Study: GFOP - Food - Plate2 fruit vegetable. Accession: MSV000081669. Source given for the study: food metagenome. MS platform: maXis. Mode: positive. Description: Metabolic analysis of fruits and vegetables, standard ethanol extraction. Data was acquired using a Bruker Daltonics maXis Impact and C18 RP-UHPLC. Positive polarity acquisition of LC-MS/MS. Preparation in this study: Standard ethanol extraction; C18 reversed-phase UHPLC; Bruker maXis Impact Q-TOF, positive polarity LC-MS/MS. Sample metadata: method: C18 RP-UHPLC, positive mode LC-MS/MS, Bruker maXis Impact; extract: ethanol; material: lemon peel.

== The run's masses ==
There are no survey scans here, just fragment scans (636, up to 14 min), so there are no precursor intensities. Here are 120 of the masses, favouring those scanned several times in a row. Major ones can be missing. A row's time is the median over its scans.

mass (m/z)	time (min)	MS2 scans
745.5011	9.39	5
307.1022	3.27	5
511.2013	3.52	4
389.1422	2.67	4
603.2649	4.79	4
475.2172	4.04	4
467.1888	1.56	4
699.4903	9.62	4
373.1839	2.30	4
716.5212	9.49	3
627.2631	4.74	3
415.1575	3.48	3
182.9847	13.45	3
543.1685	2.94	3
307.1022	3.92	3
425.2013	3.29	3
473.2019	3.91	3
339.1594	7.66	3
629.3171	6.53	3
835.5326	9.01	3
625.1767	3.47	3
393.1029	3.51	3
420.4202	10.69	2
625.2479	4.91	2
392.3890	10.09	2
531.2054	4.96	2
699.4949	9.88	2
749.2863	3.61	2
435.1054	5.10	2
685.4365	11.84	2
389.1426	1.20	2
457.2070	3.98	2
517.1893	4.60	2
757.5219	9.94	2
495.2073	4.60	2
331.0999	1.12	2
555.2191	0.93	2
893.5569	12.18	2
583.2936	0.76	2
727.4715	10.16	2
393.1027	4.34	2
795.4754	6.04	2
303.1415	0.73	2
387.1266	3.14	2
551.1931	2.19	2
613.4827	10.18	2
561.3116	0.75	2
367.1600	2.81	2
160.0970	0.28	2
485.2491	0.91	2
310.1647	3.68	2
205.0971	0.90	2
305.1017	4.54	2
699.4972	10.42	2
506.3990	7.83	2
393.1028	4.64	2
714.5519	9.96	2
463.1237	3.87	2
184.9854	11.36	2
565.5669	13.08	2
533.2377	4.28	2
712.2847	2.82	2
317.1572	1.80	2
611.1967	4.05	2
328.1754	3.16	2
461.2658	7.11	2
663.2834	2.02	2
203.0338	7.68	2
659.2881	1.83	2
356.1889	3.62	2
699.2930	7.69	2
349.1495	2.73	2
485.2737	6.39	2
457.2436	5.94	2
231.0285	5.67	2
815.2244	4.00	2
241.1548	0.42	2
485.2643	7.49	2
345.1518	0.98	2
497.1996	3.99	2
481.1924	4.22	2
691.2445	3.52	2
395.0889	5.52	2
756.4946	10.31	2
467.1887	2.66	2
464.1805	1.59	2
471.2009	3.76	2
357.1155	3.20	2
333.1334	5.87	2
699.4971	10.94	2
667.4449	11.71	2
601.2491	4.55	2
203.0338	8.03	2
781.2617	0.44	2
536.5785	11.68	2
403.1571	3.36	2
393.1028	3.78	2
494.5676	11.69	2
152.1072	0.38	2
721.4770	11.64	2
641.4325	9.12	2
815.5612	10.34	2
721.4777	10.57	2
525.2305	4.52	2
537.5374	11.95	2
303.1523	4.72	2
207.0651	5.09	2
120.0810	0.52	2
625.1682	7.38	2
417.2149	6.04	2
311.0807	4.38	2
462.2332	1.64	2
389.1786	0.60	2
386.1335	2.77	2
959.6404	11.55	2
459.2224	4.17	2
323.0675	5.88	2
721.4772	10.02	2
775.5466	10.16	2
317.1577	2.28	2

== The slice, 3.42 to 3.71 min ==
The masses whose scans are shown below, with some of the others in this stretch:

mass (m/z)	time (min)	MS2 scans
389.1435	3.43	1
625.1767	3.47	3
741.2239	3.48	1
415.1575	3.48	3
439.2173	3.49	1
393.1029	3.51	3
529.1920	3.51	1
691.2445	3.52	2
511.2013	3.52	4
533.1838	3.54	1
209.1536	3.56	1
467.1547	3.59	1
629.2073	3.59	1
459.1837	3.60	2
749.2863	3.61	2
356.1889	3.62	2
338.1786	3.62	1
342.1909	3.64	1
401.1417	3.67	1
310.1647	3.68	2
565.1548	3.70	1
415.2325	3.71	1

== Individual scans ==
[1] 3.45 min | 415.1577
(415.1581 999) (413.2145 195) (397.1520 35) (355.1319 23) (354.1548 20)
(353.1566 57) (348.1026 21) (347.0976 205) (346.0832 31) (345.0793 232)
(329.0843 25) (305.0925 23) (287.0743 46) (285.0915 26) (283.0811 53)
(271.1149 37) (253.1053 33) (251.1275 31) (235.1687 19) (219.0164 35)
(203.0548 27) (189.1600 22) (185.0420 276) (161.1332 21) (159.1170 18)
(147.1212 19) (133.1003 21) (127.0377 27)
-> Ion C17H28NaO10+, likely [M+Na]+ of C17H28O10; structure open. Confidence 0.90.
Candidates for C17H28O10 [M+Na]+, with the chance of each: C=CC(C)(C)OC1OC(COC(=O)CC(C)(O)CC(=O)O)C(O)C(O)C1O (in silico) 0.14; CC(C)=CCOC1OC(COC(=O)CC(C)(O)CC(=O)O)C(O)C(O)C1O (in silico) 0.03; something else 0.83
Peak formulas, by exact mass: 415.1581 = C17H28NaO10+ precursor; 353.1566 = C16H26NaO7+ (loss of CH2O3); 345.0793 = C12H18NaO10+ (loss of C5H10); 329.0843 = C12H18NaO9+ (loss of C5H10O); 287.0743 = C10H16NaO8+; 271.1149 = C11H20NaO6+; 253.1053 = C11H18NaO5+; 251.1275 = C14H19O4+; 235.1687 = C15H23O2+; 203.0548 = C8H11O6+; 185.0420 = C6H10NaO5+; 161.1332 = C12H17+; 159.1170 = C12H15+; 133.1003 = C10H13+

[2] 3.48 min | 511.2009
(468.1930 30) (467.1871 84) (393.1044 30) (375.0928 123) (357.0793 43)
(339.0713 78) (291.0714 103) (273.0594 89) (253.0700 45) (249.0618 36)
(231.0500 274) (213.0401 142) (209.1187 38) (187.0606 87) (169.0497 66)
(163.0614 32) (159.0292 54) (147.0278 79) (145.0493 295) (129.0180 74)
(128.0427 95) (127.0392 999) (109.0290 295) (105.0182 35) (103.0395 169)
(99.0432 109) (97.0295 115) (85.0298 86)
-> Ion C21H35O14+, likely [M+H]+ of C21H34O14; structure open. Confidence 0.96.
Peak formulas, by exact mass: 291.0714 = C11H15O9+; 273.0594 = C11H13O8+; 253.0700 = C12H13O6+; 231.0500 = C9H11O7+; 213.0401 = C9H9O6+; 187.0606 = C8H11O5+; 169.0497 = C8H9O4+; 159.0292 = C6H7O5+; 147.0278 = C5H7O5+; 145.0493 = C6H9O4+; 129.0180 = C5H5O4+; 127.0392 = C6H7O3+; 109.0290 = C6H5O2+; 103.0395 = C4H7O3+; 99.0432 = C5H7O2+

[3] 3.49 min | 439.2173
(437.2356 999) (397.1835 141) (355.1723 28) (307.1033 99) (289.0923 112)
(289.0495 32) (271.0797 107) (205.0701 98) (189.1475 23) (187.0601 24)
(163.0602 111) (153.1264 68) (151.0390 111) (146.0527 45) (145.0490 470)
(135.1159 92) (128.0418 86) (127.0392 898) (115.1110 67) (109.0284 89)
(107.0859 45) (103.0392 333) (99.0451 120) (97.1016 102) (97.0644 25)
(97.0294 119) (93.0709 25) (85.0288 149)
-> Ion C19H35O11+, likely [M+H]+ of C19H34O11; structure open. Confidence 0.91.
Peak formulas, by exact mass: 205.0701 = C8H13O6+; 163.0602 = C6H11O5+; 153.1264 = C10H17O+; 151.0390 = C8H7O3+; 145.0490 = C6H9O4+; 135.1159 = C10H15+; 127.0392 = C6H7O3+; 115.1110 = C7H15O+; 109.0284 = C6H5O2+; 107.0859 = C8H11+; 103.0392 = C4H7O3+; 97.1016 = C7H13+; 85.0288 = C4H5O2+

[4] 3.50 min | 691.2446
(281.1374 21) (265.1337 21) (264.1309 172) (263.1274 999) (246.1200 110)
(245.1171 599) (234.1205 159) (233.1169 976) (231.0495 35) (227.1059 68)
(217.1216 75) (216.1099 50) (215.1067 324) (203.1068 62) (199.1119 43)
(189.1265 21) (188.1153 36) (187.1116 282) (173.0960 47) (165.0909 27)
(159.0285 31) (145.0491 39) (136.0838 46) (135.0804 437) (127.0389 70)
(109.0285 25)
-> Composition C30H43O18+; not identified further. Confidence 0.96.
Peak formulas, by exact mass: 263.1274 = C15H19O4+; 245.1171 = C15H17O3+; 233.1169 = C14H17O3+; 227.1059 = C15H15O2+; 217.1216 = C14H17O2+; 215.1067 = C14H15O2+; 203.1068 = C13H15O2+; 199.1119 = C14H15O+; 187.1116 = C13H15O+; 173.0960 = C12H13O+; 135.0804 = C9H11O+; 127.0389 = C6H7O3+

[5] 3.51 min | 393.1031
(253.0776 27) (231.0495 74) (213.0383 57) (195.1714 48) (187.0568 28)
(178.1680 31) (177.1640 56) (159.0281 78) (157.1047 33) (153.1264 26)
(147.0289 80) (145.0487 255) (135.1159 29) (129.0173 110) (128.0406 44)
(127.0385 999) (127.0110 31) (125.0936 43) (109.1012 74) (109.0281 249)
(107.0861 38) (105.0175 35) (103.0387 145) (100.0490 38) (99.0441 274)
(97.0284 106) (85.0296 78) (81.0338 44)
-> Composition C15H21O12+; not identified further. Confidence 0.98.
Peak formulas, by exact mass: 231.0495 = C9H11O7+; 213.0383 = C9H9O6+; 159.0281 = C6H7O5+; 147.0289 = C5H7O5+; 145.0487 = C6H9O4+; 129.0173 = C5H5O4+; 127.0385 = C6H7O3+; 109.1012 = C8H13+; 109.0281 = C6H5O2+; 103.0387 = C4H7O3+; 99.0441 = C5H7O2+; 97.0284 = C5H5O2+; 81.0338 = C5H5O+

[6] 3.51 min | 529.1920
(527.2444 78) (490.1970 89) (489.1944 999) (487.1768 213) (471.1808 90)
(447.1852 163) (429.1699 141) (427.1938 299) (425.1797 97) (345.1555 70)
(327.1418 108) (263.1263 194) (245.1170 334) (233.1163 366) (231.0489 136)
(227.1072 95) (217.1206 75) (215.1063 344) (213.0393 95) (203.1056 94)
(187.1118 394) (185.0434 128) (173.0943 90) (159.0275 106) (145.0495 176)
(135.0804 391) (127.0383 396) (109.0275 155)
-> Tentative composition C24H33O13+. Confidence 0.60.
Peak formulas, by exact mass: 447.1852 = C20H31O11+ (loss of C4H2O2); 425.1797 = C21H29O9+; 245.1170 = C15H17O3+; 233.1163 = C14H17O3+; 231.0489 = C9H11O7+; 227.1072 = C15H15O2+; 215.1063 = C14H15O2+; 213.0393 = C9H9O6+; 203.1056 = C13H15O2+; 187.1118 = C13H15O+; 185.0434 = C8H9O5+; 145.0495 = C6H9O4+; 135.0804 = C9H11O+; 127.0383 = C6H7O3+; 109.0275 = C6H5O2+

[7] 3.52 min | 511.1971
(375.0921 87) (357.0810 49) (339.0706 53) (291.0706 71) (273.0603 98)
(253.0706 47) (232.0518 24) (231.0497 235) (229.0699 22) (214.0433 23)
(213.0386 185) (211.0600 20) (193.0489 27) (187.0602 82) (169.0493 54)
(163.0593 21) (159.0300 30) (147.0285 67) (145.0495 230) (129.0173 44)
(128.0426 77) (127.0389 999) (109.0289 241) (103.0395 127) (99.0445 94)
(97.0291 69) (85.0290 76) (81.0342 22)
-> Small ions: 169.0493 C8H9O4+, 147.0285 C5H7O5+, 145.0495 C6H9O4+, 127.0389 C6H7O3+, 109.0289 C6H5O2+, 99.0445 C5H7O2+.

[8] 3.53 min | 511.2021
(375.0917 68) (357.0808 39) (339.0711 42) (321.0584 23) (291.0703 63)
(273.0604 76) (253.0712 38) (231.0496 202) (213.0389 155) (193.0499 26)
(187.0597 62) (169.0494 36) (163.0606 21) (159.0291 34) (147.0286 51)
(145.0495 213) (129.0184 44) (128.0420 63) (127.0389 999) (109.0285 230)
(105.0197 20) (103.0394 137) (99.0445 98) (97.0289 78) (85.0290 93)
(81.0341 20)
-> Composition C21H35O14+; not identified further. Confidence 0.97.
Peak formulas, by exact mass: 291.0703 = C11H15O9+; 273.0604 = C11H13O8+; 231.0496 = C9H11O7+; 213.0389 = C9H9O6+; 187.0597 = C8H11O5+; 147.0286 = C5H7O5+; 145.0495 = C6H9O4+; 129.0184 = C5H5O4+; 127.0389 = C6H7O3+; 109.0285 = C6H5O2+; 103.0394 = C4H7O3+; 99.0445 = C5H7O2+; 97.0289 = C5H5O2+; 85.0290 = C4H5O2+

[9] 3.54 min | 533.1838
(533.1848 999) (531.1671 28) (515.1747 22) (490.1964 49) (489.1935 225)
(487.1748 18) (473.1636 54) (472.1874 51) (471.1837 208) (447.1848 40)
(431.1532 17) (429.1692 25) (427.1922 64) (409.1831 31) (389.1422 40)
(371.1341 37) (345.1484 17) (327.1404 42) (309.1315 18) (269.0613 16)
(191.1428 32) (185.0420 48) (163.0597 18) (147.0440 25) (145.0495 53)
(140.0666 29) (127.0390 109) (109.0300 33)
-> Appears at about the same time as scan 2, and the two masses fit one molecule, C21H34O14, as [M+H]+ there and [M+Na]+ here. The ion is then C21H34NaO14+.
Peak formulas, by exact mass: 533.1848 = C21H34NaO14+ precursor; 515.1747 = C21H32NaO13+ (loss of H2O); 489.1935 = C20H34NaO12+ (loss of CO2); 473.1636 = C19H30NaO12+ (loss of C2H4O2); 471.1837 = C20H32NaO11+ (loss of CH2O3); 427.1922 = C19H32NaO9+; 409.1831 = C19H30NaO8+; 389.1422 = C15H26NaO10+; 371.1341 = C17H23O9+; 327.1404 = C14H24NaO7+; 309.1315 = C14H22NaO6+; 191.1428 = C13H19O+; 185.0420 = C6H10NaO5+; 163.0597 = C6H11O5+; 147.0440 = C9H7O2+; 145.0495 = C6H9O4+; 127.0390 = C6H7O3+

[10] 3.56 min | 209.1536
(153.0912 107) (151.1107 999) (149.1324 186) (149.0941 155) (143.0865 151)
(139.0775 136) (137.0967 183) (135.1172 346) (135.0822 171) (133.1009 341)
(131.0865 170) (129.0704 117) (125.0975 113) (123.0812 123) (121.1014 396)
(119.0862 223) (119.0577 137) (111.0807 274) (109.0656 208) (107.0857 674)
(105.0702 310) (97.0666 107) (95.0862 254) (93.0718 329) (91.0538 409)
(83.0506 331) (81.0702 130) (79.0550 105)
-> Ion C13H21O2+, likely [M+H]+ of C13H20O2; structure open. Confidence 0.84.
Peak formulas, by exact mass: 153.0912 = C9H13O2+ (loss of C4H8); 151.1107 = C10H15O+ (loss of C3H6O); 149.1324 = C11H17+ (loss of C2H4O2); 137.0967 = C9H13O+ (loss of C4H8O); 135.1172 = C10H15+ (loss of C3H6O2); 133.1009 = C10H13+ (loss of C3H8O2); 129.0704 = C10H9+; 123.0812 = C8H11O+ (loss of C5H10O); 121.1014 = C9H13+ (loss of C4H8O2); 119.0862 = C9H11+ (loss of C4H10O2); 111.0807 = C7H11O+ (loss of C6H10O); 109.0656 = C7H9O+; 107.0857 = C8H11+; 105.0702 = C8H9+; 95.0862 = C7H11+; 91.0538 = C7H7+; 81.0702 = C6H9+; 79.0550 = C6H7+

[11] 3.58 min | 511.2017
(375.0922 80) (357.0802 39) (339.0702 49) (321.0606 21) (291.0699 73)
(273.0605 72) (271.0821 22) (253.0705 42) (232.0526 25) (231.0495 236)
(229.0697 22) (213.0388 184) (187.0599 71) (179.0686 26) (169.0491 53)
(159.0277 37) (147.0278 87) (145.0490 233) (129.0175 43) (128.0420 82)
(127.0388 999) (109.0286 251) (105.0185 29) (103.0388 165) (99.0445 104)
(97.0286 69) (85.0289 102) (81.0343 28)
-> Ion C21H35O14+, likely [M+H]+ of C21H34O14; structure open. Confidence 0.97.
Peak formulas, by exact mass: 291.0699 = C11H15O9+; 273.0605 = C11H13O8+; 253.0705 = C12H13O6+; 231.0495 = C9H11O7+; 213.0388 = C9H9O6+; 187.0599 = C8H11O5+; 169.0491 = C8H9O4+; 147.0278 = C5H7O5+; 145.0490 = C6H9O4+; 129.0175 = C5H5O4+; 127.0388 = C6H7O3+; 109.0286 = C6H5O2+; 103.0388 = C4H7O3+; 99.0445 = C5H7O2+; 97.0286 = C5H5O2+; 85.0289 = C4H5O2+

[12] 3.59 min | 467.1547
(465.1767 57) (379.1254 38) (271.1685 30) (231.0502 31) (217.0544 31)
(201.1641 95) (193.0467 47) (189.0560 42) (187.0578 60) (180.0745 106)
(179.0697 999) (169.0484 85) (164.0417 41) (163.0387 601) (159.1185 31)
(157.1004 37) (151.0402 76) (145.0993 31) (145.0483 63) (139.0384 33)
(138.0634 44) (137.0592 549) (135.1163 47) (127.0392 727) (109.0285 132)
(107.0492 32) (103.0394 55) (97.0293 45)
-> Ion C22H27O11+, likely [M+H]+ of C22H26O11; structure open. Confidence 0.77.
Peak formulas, by exact mass: 201.1641 = C15H21+; 179.0697 = C10H11O3+; 163.0387 = C9H7O3+; 137.0592 = C8H9O2+; 135.1163 = C10H15+; 127.0392 = C6H7O3+; 109.0285 = C6H5O2+; 103.0394 = C4H7O3+; 97.0293 = C5H5O2+

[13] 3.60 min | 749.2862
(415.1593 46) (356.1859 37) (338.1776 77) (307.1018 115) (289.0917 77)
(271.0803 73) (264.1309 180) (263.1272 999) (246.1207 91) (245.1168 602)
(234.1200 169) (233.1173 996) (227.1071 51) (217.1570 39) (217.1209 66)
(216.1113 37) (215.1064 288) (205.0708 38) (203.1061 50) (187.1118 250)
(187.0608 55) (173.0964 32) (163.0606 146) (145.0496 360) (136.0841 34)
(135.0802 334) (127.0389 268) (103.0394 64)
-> Ion C33H49O19+, likely [M+H]+ of C33H48O19; structure open. Confidence 0.87.
Peak formulas, by exact mass: 415.1593 = C19H27O10+; 307.1018 = C12H19O9+; 289.0917 = C12H17O8+; 271.0803 = C12H15O7+; 263.1272 = C15H19O4+; 245.1168 = C15H17O3+; 233.1173 = C14H17O3+; 227.1071 = C15H15O2+; 215.1064 = C14H15O2+; 203.1061 = C13H15O2+; 187.1118 = C13H15O+; 187.0608 = C8H11O5+; 163.0606 = C6H11O5+; 145.0496 = C6H9O4+; 135.0802 = C9H11O+; 127.0389 = C6H7O3+; 103.0394 = C4H7O3+

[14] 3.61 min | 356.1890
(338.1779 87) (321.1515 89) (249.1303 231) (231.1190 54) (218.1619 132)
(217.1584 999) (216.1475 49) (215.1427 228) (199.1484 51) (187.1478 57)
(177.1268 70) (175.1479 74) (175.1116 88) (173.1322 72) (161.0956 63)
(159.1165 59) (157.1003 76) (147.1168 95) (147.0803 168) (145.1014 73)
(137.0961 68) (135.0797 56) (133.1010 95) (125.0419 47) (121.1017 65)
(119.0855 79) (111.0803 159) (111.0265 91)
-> Composition C18H30NO4S+; not identified further. Confidence 0.93.
Peak formulas, by exact mass: 338.1779 = C18H28NO3S+ (loss of H2O); 321.1515 = C18H25O3S+ (loss of H2O + NH3); 249.1303 = C15H21OS+; 217.1584 = C15H21O+; 215.1427 = C15H19O+; 199.1484 = C15H19+; 187.1478 = C14H19+; 177.1268 = C12H17O+; 175.1479 = C13H19+; 175.1116 = C12H15O+; 173.1322 = C13H17+; 161.0956 = C11H13O+; 159.1165 = C12H15+; 157.1003 = C12H13+; 147.1168 = C11H15+; 147.0803 = C10H11O+; 145.1014 = C11H13+; 137.0961 = C9H13O+; 135.0797 = C9H11O+; 133.1010 = C10H13+; 125.0419 = C7H9S+; 121.1017 = C9H13+; 119.0855 = C9H11+; 111.0803 = C7H11O+; 111.0265 = C6H7S+

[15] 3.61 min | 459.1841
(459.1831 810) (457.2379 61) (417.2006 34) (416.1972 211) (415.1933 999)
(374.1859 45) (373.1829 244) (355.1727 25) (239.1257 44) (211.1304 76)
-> Ion C19H32NaO11+, likely [M+Na]+ of C19H32O11; structure open. Confidence 0.92.
Peak formulas, by exact mass: 459.1831 = C19H32NaO11+ precursor; 415.1933 = C18H32NaO9+ (loss of CO2); 373.1829 = C16H30NaO8+ (loss of C3H2O3); 239.1257 = C11H20NaO4+; 211.1304 = C10H20NaO3+

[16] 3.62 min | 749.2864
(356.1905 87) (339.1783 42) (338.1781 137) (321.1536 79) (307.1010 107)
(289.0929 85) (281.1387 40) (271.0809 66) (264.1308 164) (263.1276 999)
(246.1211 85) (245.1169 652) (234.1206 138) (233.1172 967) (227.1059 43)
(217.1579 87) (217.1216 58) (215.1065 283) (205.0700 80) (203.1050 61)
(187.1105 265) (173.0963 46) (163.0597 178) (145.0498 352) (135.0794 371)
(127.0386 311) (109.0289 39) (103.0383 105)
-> Composition C33H49O19+; not identified further. Confidence 0.95.
Peak formulas, by exact mass: 321.1536 = C14H25O8+; 281.1387 = C15H21O5+; 271.0809 = C12H15O7+; 263.1276 = C15H19O4+; 245.1169 = C15H17O3+; 233.1172 = C14H17O3+; 227.1059 = C15H15O2+; 217.1579 = C15H21O+; 217.1216 = C14H17O2+; 215.1065 = C14H15O2+; 205.0700 = C8H13O6+; 173.0963 = C12H13O+; 163.0597 = C6H11O5+; 145.0498 = C6H9O4+; 135.0794 = C9H11O+; 127.0386 = C6H7O3+; 103.0383 = C4H7O3+

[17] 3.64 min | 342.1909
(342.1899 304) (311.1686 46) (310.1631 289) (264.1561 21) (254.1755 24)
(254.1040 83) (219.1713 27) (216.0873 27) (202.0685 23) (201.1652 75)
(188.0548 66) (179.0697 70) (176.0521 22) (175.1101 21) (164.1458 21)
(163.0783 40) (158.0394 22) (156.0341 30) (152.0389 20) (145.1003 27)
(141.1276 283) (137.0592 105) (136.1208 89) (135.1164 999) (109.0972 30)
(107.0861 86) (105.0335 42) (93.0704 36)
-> Tentative composition C17H28NO6+. Confidence 0.78.
Peak formulas, by exact mass: 342.1899 = C17H28NO6+ precursor; 188.0548 = C7H10NO5+; 179.0697 = C10H11O3+; 141.1276 = C9H17O+; 137.0592 = C8H9O2+; 135.1164 = C10H15+; 107.0861 = C8H11+; 105.0335 = C7H5O+

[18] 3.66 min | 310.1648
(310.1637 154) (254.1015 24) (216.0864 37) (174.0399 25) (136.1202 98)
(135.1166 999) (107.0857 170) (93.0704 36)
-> Tentative composition C16H24NO5+. Confidence 0.53.
Peak formulas, by exact mass: 310.1637 = C16H24NO5+ precursor; 135.1166 = C10H15+; 107.0857 = C8H11+

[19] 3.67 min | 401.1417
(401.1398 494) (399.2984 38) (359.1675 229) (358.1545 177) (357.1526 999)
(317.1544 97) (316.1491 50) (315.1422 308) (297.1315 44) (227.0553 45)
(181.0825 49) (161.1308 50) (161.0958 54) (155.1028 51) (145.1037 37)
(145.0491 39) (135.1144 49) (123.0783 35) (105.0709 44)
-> Candidate ion formulas, none certain: C16H26NaO10+, score 0.33. Precursor loses CO2 to 357.1526, C3H2O3 to 315.1422.

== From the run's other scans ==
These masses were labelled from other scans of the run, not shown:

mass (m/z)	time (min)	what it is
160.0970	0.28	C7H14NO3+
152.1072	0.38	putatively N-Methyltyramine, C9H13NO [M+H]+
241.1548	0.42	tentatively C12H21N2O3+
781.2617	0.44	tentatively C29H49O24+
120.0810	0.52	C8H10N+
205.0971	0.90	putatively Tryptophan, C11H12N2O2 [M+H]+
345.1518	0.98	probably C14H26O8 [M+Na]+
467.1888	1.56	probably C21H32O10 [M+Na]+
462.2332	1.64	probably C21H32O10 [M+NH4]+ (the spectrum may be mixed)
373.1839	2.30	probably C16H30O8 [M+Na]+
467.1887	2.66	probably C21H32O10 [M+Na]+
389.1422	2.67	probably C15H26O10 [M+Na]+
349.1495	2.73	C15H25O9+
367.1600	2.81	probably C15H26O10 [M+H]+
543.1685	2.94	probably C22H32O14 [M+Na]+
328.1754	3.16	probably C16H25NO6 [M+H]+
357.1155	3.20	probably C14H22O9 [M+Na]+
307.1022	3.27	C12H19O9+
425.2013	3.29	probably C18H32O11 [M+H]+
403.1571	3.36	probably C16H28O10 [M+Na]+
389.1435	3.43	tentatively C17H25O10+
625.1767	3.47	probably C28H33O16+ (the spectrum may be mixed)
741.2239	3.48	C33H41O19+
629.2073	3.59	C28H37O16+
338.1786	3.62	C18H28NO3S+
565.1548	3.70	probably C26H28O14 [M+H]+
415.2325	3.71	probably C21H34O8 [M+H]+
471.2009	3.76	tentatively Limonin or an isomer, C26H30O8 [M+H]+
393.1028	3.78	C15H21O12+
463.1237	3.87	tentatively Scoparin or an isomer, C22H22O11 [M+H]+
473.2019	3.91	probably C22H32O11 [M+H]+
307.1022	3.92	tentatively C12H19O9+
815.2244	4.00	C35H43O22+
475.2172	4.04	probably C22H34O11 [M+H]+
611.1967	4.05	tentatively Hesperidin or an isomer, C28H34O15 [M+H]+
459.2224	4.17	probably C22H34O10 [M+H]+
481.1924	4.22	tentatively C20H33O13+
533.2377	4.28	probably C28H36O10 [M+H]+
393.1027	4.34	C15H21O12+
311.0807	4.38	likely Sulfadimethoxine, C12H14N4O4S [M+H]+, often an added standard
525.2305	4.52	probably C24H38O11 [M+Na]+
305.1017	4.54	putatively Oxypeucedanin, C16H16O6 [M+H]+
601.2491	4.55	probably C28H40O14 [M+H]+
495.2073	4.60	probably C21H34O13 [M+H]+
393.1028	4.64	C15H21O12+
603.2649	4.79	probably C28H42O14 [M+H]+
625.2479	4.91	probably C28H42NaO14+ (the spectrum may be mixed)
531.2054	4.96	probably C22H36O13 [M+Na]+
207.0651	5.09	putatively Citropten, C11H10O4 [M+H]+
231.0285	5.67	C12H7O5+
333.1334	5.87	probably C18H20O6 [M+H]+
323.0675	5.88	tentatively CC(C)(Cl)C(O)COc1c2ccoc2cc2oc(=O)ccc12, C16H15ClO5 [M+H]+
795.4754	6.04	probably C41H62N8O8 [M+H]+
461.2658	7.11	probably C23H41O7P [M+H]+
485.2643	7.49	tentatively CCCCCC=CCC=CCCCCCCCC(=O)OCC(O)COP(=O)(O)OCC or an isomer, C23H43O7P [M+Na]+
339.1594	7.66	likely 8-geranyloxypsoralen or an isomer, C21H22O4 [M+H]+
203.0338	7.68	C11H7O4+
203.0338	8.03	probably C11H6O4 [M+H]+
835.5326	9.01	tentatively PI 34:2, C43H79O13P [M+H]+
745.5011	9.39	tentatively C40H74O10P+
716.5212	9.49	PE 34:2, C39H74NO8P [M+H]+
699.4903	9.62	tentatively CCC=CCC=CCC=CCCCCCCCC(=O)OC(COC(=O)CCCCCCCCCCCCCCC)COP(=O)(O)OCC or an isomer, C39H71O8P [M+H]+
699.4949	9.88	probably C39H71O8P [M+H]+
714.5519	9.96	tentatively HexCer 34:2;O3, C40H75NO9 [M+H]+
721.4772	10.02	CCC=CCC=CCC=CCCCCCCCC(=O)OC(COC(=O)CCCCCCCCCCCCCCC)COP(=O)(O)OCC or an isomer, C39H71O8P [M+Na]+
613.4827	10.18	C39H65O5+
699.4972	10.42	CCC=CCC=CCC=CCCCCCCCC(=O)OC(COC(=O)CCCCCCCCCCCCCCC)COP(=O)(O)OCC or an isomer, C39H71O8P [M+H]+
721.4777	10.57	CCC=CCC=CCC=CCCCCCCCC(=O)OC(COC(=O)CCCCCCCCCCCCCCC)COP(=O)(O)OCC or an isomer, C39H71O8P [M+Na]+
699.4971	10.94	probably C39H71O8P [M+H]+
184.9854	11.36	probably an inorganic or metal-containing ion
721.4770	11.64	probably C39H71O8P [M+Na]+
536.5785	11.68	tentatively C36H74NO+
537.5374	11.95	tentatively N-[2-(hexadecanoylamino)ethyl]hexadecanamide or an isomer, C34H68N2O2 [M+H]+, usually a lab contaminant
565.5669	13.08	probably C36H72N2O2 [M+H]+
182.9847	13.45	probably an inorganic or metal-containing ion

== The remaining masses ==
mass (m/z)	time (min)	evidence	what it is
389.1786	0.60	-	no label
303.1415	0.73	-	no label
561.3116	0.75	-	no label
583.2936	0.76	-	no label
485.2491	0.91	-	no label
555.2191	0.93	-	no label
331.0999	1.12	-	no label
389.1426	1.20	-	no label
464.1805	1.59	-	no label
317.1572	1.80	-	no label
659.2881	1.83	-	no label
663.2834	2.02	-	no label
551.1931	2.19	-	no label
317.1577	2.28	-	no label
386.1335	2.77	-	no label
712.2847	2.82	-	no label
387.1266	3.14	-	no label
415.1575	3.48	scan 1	probably C17H28O10 [M+Na]+
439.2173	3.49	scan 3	probably C19H34O11 [M+H]+
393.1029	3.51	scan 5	C15H21O12+
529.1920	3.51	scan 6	tentatively C24H33O13+
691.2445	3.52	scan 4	C30H43O18+
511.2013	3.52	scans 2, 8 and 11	probably C21H34O14 [M+H]+
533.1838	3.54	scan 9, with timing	probably [M+Na]+ of the molecule that gives 511.2013 (C21H34O14)
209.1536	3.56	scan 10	probably C13H20O2 [M+H]+
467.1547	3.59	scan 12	probably C22H26O11 [M+H]+
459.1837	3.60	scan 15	probably C19H32O11 [M+Na]+
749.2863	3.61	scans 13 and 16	probably C33H48O19 [M+H]+
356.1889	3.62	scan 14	C18H30NO4S+
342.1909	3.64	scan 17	tentatively C17H28NO6+
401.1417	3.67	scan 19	no label
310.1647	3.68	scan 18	tentatively C16H24NO5+
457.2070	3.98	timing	probably [M+H-H2O]+ of the molecule that gives 475.2172 (C22H34O11)
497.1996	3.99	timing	probably [M+Na]+ of the molecule that gives 475.2172 (C22H34O11)
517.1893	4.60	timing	probably [M+Na]+ of the molecule that gives 495.2073 (C21H34O13)
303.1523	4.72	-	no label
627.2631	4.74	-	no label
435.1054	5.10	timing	probably [2M+Na]+ of the molecule that gives 207.0651 (putatively Citropten)
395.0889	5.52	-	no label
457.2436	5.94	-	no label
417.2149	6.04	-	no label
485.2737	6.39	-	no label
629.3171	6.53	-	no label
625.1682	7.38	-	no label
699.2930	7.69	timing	probably [2M+Na]+ of the molecule that gives 339.1594 (likely 8-geranyloxypsoralen or an isomer)
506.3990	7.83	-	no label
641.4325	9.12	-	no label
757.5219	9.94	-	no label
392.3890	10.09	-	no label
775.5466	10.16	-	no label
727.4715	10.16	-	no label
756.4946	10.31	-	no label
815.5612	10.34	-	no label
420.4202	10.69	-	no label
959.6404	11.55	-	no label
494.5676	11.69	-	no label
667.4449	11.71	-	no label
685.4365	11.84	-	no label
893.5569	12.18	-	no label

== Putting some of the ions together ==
- At 3.52 min, 2 masses probably come from one molecule, C21H34O14: 511.2013 [M+H]+ and 533.1838 [M+Na]+.
- At 4.04 min, 3 masses probably come from one molecule, C22H34O11: 475.2172 [M+H]+, 497.1996 [M+Na]+ and 457.2070 [M+H-H2O]+.
- At 4.60 min, 2 masses probably come from one molecule, C21H34O13: 495.2073 [M+H]+ and 517.1893 [M+Na]+.
- At 5.09 min, 2 masses probably come from one molecule, putatively Citropten (C11H10O4): 207.0651 [M+H]+ and 435.1054 [2M+Na]+.
- At 7.66 min, 2 masses probably come from one molecule, likely 8-geranyloxypsoralen or an isomer (C21H22O4): 339.1594 [M+H]+ and 699.2930 [2M+Na]+.